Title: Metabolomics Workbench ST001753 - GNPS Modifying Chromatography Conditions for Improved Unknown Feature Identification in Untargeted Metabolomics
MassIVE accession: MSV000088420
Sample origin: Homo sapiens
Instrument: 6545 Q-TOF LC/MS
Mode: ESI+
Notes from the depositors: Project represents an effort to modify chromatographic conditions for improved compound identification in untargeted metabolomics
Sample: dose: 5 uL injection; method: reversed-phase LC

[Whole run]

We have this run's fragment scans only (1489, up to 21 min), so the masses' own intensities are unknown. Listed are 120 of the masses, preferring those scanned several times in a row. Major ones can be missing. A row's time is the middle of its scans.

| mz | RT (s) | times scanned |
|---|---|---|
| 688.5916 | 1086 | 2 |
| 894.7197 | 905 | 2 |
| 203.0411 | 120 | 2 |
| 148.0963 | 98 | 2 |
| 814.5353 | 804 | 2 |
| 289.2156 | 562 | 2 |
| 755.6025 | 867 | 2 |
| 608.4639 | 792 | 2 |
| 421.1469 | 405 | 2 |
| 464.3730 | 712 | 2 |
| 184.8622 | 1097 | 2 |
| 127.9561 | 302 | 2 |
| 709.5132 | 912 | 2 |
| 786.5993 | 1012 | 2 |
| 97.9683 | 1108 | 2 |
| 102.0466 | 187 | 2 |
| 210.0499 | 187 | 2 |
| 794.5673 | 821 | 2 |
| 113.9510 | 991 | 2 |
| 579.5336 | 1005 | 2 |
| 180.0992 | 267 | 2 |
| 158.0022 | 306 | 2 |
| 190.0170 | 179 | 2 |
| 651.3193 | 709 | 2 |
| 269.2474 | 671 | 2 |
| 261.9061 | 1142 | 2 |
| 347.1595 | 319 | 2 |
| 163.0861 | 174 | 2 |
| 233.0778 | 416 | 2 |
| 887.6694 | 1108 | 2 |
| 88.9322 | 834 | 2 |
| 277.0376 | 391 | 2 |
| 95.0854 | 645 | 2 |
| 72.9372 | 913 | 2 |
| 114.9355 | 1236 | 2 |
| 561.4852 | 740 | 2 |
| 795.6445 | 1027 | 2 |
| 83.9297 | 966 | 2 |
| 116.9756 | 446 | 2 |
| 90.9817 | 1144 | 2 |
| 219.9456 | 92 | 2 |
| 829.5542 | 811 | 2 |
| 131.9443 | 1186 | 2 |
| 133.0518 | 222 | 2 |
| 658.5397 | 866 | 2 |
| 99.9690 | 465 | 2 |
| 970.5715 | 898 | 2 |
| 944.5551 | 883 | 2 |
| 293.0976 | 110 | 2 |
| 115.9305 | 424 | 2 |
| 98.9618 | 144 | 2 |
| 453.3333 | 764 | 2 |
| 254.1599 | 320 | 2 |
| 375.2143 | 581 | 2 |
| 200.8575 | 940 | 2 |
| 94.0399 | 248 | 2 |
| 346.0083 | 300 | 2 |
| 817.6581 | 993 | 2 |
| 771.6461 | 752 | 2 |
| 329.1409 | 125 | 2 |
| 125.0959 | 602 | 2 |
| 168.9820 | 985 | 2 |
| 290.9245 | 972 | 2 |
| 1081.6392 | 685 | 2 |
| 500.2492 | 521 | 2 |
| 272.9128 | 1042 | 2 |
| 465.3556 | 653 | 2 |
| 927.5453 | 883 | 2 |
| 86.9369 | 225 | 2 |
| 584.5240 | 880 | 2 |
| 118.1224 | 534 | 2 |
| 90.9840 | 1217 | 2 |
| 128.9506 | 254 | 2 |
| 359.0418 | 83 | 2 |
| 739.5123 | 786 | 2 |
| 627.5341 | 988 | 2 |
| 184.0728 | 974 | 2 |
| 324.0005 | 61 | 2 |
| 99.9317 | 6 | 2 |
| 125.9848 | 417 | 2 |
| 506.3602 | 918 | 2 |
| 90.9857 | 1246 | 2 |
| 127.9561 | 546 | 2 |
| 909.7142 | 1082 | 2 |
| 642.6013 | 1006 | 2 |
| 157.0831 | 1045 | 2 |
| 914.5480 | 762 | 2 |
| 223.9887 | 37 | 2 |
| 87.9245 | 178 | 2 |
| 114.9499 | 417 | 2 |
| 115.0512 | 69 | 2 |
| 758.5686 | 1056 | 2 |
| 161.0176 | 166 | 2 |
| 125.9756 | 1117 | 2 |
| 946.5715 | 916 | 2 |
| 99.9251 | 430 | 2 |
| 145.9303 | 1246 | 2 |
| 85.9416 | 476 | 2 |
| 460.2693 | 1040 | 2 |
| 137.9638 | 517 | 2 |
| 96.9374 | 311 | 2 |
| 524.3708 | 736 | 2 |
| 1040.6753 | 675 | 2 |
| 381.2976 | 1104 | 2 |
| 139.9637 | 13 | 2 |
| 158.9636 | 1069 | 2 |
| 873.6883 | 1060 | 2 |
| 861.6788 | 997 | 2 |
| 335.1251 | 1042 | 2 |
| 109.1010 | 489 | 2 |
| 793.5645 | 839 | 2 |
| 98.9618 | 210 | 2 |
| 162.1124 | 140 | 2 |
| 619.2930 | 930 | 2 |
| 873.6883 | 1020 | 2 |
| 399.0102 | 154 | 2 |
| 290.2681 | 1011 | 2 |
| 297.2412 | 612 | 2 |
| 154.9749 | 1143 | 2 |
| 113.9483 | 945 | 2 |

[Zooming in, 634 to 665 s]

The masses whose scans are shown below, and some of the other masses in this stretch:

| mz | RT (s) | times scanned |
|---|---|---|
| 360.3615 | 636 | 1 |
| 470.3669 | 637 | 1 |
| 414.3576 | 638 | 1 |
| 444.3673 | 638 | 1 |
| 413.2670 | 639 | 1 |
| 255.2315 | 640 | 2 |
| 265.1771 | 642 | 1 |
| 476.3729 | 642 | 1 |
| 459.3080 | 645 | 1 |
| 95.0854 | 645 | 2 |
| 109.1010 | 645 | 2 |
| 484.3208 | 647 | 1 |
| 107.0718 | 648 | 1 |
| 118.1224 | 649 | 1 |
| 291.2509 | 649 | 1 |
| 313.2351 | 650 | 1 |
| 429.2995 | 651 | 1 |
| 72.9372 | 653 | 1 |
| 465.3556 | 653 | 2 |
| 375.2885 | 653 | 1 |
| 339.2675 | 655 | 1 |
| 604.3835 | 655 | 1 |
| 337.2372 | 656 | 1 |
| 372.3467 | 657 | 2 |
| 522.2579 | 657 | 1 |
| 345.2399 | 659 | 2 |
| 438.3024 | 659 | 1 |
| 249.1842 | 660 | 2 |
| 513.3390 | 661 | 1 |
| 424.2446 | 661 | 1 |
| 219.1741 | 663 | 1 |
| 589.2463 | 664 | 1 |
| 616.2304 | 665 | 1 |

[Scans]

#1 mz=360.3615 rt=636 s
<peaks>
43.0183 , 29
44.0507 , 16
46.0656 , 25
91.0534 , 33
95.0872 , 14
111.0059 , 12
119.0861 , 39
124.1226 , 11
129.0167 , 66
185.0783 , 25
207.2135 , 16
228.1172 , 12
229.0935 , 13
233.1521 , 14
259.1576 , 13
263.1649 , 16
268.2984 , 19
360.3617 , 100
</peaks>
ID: Peaks explained: 268.2984 C18H38N+, 119.0861 C9H11+, 91.0534 C7H7+, 46.0656 C2H8N+. Ion formula probably C25H46N+.

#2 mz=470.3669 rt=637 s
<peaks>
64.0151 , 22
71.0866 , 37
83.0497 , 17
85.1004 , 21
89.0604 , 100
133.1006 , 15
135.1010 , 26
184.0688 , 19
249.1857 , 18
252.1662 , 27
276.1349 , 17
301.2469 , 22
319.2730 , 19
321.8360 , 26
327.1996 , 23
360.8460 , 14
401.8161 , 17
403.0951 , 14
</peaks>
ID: Small ions: 135.1010 C6H15O3+, 89.0604 C4H9O2+, 85.1004 C6H13+, 83.0497 C5H7O+, 71.0866 C5H11+.

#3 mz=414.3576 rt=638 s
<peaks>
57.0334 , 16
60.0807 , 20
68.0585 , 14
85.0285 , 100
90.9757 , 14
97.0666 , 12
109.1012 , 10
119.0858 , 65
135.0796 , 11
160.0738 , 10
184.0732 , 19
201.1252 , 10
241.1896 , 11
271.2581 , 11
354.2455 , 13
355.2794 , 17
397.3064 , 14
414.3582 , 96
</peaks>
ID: Fragment formulas: 119.0858 C9H11+, 85.0285 C4H5O2+. Ion formula probably C24H48NO4+. Likely class: Fatty Acyls.

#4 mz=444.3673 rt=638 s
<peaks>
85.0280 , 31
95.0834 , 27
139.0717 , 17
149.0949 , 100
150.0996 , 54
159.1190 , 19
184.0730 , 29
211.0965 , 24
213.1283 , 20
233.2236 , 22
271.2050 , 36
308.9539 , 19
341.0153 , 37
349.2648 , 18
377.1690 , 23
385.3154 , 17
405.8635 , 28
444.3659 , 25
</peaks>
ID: Small ions: 85.0280 C4H5O2+.

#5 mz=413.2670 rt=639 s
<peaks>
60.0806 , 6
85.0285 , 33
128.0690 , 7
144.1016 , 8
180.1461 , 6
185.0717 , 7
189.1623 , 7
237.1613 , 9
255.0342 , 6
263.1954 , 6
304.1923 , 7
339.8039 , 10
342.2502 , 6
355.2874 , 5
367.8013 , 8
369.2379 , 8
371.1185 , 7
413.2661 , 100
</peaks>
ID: Ion formula probably C24H38NaO4+. This ion alone may not settle the call.

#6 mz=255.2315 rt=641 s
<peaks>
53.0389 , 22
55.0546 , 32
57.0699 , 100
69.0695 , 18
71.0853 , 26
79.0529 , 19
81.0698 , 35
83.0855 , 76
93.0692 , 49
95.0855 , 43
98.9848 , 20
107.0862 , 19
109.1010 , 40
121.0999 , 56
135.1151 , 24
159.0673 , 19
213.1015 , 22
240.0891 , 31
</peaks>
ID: Fragment formulas: 121.0999 C9H13+, 93.0692 C7H9+, 83.0855 C6H11+, 57.0699 C4H9+. Ion C16H31O2+, likely [M+H]+ of C16H30O2; structure open.

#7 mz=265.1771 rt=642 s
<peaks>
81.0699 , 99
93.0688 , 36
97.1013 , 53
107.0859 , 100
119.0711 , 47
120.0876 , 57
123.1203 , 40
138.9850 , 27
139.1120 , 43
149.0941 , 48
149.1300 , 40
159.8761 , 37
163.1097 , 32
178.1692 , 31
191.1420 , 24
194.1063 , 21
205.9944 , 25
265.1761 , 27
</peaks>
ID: Ion formula probably C11H25N2O5+. This spectrum alone may not be enough to confirm it.

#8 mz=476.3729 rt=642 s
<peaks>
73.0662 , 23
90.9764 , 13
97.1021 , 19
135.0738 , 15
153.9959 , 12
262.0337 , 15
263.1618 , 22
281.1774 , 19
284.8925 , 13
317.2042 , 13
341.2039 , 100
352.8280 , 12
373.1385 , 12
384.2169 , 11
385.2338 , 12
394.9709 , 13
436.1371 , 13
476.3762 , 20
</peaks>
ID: Small ions: 97.1021 C7H13+.

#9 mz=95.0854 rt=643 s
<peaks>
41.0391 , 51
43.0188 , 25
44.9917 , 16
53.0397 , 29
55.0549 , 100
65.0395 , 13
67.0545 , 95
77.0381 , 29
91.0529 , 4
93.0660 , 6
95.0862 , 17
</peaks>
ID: Fragments: 67.0545 C5H7+, 55.0549 C4H7+. The ion is C7H11+. Possibly formed in the source.

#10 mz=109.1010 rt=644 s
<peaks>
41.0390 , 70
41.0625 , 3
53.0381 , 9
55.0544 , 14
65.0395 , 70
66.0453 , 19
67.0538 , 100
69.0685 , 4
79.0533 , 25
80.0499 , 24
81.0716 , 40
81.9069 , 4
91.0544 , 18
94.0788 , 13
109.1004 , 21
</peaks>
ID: Fragment formulas: 79.0533 C6H7+, 67.0538 C5H7+, 65.0395 C5H5+, 41.0390 C3H5+. The ion is C8H13+.

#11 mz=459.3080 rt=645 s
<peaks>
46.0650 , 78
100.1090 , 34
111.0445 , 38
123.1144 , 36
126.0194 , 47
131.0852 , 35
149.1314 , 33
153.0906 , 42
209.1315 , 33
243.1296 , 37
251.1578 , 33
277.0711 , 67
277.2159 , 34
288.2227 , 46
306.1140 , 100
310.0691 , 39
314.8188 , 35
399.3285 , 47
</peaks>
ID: Small ions: 131.0852 C10H11+, 126.0194 C5H4NO3+, 111.0445 C6H7O2+, 46.0650 C2H8N+.

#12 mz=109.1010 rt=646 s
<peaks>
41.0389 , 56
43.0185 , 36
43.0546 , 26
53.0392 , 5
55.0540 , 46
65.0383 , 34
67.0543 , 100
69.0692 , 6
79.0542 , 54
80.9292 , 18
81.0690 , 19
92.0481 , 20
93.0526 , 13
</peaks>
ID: Peaks explained: 79.0542 C6H7+, 67.0543 C5H7+, 55.0540 C4H7+, 41.0389 C3H5+. The ion is C8H13+.

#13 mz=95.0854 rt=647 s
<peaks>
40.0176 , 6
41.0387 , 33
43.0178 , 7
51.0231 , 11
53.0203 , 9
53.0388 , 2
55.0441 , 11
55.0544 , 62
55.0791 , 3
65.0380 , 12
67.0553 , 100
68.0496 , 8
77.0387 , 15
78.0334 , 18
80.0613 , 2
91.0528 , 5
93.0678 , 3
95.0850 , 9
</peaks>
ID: Assigned ions: 67.0553 C5H7+, 55.0544 C4H7+. The ion is C7H11+.

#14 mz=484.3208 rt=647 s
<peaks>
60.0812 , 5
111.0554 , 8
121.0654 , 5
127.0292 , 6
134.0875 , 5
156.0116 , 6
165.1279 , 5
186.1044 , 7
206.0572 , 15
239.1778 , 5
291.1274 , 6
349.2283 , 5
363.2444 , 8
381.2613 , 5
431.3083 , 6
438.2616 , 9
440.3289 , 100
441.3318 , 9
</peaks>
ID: Precursor loses CO2 to 440.3289. Small ions: 111.0554 C5H7N2O+, 60.0812 C3H10N+.

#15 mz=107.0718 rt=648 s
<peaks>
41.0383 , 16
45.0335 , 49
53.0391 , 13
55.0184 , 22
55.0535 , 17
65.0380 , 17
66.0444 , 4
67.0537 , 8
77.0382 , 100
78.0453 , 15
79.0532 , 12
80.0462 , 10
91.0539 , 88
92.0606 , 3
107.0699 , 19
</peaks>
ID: Precursor loses 3 H2O to 53.0391. Small ions: 91.0539 C7H7+, 77.0382 C6H5+, 65.0380 C5H5+, 55.0535 C4H7+, 45.0335 C2H5O+.

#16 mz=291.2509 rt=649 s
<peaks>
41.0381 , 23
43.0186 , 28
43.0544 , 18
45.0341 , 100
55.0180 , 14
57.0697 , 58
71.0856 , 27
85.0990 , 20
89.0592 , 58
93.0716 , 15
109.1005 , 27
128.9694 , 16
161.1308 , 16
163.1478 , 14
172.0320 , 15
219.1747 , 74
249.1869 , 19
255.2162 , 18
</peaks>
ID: Small ions: 89.0592 C4H9O2+, 71.0856 C5H11+, 57.0697 C4H9+, 45.0341 C2H5O+, 43.0186 C2H3O+.

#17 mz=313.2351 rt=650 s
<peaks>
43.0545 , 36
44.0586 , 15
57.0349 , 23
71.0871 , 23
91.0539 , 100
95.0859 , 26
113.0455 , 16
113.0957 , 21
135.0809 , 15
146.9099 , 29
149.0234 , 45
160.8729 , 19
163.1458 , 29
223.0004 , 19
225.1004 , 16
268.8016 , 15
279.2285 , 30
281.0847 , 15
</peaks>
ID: Small ions: 95.0859 C7H11+, 91.0539 C7H7+, 43.0545 C3H7+.

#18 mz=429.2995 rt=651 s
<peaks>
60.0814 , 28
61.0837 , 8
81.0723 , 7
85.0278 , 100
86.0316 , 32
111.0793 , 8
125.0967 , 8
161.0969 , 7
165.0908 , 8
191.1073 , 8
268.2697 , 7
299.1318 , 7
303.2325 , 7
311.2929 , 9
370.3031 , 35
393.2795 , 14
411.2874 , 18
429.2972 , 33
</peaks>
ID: Precursor loses H2O to 411.2874, 2 H2O to 393.2795. Fragment formulas: 411.2874 C27H39O3+, 85.0278 C4H5O2+. Ion formula probably C27H41O4+.

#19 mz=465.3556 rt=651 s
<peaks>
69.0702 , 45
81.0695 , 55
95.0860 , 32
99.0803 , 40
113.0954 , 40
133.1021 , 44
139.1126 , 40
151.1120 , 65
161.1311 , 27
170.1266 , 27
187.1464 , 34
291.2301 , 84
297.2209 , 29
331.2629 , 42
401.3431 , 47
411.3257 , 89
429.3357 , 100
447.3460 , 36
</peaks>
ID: Precursor loses H2O to 447.3460, 2 H2O to 429.3357, 3 H2O to 411.3257. Ion formula probably C28H49O5+. This spectrum alone may not be enough to confirm it.

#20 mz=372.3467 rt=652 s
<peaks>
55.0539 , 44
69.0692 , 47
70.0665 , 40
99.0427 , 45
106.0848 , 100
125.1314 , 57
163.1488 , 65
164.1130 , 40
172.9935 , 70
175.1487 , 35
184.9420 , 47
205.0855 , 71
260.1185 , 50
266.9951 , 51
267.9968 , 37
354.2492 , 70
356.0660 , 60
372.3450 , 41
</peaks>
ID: Peaks explained: 175.1487 C13H19+, 163.1488 C12H19+, 125.1314 C9H17+, 99.0427 C5H7O2+, 69.0692 C5H9+, 55.0539 C4H7+. Ion formula probably C22H46NO3+. Some main peaks are unassigned, so the spectrum may be mixed.

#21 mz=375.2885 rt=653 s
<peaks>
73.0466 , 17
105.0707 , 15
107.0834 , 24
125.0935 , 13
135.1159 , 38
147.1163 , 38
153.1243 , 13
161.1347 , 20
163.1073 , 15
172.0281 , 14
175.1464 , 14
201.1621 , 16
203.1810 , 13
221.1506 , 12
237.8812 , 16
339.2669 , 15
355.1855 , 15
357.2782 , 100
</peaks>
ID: Assigned ions: 357.2782 C24H37O2+, 339.2669 C24H35O+, 201.1621 C15H21+, 147.1163 C11H15+, 135.1159 C10H15+, 105.0707 C8H9+. The ion is C24H39O3+.

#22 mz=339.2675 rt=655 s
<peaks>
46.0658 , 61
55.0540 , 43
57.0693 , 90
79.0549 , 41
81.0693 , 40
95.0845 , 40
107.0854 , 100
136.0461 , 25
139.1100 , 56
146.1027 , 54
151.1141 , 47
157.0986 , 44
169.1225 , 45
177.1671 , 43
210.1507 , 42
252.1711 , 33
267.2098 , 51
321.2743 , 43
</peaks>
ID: Small ions: 107.0854 C8H11+, 79.0549 C6H7+, 57.0693 C4H9+, 55.0540 C4H7+, 46.0658 C2H8N+.

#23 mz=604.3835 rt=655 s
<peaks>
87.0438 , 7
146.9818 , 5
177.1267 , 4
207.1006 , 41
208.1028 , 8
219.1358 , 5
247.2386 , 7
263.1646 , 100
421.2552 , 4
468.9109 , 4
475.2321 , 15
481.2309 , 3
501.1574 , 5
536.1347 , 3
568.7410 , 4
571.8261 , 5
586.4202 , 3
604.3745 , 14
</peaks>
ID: Fragment formulas: 475.2321 C26H35O8+, 263.1646 C16H23O3+, 207.1006 C12H15O3+, 87.0438 C4H7O2+. Tentatively Cc1cc(CCC(=O)OCCOCCOCCOC(=O)CCc2cc(C)c(O)c(C(C)(C)C)c2)cc(C(C)(C)C)c1O (C34H50O8, [M+NH4]+).
Possible structures for C34H50O8 [M+NH4]+ (probability):
Cc1cc(CCC(=O)OCCOCCOCCOC(=O)CCc2cc(C)c(O)c(C(C)(C)C)c2)cc(C(C)(C)C)c1O 58%
Cc1c(CCC(=O)OCCOCCOCCOC(=O)CCc2ccc(O)c(C(C)(C)C)c2C)ccc(O)c1C(C)(C)C 4%
something else 38%

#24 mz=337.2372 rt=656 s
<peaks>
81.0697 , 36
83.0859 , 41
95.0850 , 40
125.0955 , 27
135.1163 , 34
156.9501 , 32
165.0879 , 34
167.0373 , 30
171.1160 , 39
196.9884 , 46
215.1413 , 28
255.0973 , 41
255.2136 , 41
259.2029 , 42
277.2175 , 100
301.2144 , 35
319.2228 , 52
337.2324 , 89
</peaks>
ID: Precursor loses 2 H2O to 301.2144. Small ions: 135.1163 C10H15+, 95.0850 C7H11+, 83.0859 C6H11+, 81.0697 C6H9+.

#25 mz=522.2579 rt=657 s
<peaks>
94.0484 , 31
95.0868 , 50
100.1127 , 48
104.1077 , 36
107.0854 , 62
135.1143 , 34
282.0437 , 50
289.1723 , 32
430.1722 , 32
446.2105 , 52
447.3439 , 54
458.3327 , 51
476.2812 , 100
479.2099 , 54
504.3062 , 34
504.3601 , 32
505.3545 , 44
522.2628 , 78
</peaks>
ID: Small ions: 107.0854 C8H11+, 104.1077 C5H14NO+, 100.1127 C6H14N+.

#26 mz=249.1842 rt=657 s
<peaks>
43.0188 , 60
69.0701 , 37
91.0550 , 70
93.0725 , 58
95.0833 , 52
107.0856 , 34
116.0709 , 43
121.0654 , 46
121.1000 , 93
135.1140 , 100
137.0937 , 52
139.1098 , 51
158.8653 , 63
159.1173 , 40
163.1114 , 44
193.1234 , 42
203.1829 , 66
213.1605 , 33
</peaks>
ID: Peaks explained: 121.1000 C9H13+, 121.0654 C8H9O+, 91.0550 C7H7+, 43.0188 C2H3O+. The ion is C16H25O2+. Some main peaks are unassigned, so the spectrum may be mixed.

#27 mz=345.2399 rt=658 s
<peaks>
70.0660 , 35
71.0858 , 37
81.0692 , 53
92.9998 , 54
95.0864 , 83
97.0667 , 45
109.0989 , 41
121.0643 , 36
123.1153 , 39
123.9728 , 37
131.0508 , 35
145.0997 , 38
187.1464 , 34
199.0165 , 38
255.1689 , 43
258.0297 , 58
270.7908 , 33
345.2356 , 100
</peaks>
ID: Small ions: 95.0864 C7H11+, 81.0692 C6H9+, 71.0858 C5H11+, 70.0660 C4H8N+.

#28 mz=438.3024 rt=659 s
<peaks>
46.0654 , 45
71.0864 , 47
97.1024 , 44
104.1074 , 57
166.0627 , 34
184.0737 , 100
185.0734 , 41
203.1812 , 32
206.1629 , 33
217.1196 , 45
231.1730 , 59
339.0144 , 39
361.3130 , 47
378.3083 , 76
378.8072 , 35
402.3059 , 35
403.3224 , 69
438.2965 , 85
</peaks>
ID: Small ions: 104.1074 C5H14NO+, 71.0864 C5H11+, 46.0654 C2H8N+.

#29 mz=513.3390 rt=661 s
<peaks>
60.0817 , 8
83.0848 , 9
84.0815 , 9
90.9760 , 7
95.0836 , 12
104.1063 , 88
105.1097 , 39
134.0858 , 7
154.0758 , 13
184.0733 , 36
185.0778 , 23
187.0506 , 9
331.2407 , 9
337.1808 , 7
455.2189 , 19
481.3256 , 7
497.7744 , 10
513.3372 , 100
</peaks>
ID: Small ions: 104.1063 C5H14NO+, 84.0815 C5H10N+, 83.0848 C6H11+, 60.0817 C3H10N+.

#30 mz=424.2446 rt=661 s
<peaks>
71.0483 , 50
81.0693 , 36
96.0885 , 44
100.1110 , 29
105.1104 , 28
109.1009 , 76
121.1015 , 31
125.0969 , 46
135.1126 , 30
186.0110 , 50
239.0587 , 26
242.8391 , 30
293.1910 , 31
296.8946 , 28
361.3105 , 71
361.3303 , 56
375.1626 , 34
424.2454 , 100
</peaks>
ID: Ion formula probably C24H35NNaO4+. This ion alone may not settle the call.

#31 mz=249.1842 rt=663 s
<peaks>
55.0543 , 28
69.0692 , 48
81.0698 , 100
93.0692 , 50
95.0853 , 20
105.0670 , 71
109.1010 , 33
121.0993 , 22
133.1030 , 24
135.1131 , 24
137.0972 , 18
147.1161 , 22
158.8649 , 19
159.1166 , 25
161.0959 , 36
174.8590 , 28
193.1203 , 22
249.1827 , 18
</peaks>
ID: Peaks explained: 161.0959 C11H13O+, 93.0692 C7H9+, 81.0698 C6H9+, 69.0692 C5H9+. The ion is C16H25O2+.

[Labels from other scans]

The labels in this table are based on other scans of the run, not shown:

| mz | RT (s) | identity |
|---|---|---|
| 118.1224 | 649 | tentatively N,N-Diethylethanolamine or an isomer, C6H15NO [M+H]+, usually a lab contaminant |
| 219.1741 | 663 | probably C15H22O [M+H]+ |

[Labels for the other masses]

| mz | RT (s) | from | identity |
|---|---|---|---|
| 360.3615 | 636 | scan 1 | tentatively C25H46N+ |
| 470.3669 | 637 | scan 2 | unlabelled |
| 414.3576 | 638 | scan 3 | tentatively C24H48NO4+ |
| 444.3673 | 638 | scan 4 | unlabelled |
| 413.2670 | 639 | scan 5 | tentatively C24H38NaO4+ |
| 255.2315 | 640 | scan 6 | probably C16H30O2 [M+H]+ |
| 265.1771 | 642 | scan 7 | tentatively C11H25N2O5+ |
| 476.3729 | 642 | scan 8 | unlabelled |
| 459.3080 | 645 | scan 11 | unlabelled |
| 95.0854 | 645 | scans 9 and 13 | C7H11+ |
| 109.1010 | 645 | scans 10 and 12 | C8H13+ |
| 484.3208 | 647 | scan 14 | unlabelled |
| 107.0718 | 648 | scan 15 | unlabelled |
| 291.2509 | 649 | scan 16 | unlabelled |
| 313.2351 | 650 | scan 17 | unlabelled |
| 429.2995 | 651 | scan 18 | tentatively C27H41O4+ |
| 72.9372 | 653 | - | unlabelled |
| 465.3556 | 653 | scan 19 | tentatively C28H49O5+ |
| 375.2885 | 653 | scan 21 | C24H39O3+ |
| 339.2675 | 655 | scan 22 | unlabelled |
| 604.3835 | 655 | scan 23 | tentatively Cc1cc(CCC(=O)OCCOCCOCCOC(=O)CCc2cc(C)c(O)c(C(C)(C)C)c2)cc(C(C)(C)C)c1O, C34H50O8 [M+NH4]+, usually a lab contaminant |
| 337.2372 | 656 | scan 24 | unlabelled |
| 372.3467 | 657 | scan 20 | tentatively C22H46NO3+ (the spectrum may be mixed) |
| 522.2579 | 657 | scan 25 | unlabelled |
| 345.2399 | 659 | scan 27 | unlabelled |
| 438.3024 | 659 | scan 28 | unlabelled |
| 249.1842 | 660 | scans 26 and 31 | probably C16H25O2+ (the spectrum may be mixed) |
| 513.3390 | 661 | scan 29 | unlabelled |
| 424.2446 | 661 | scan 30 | tentatively C24H35NNaO4+ |
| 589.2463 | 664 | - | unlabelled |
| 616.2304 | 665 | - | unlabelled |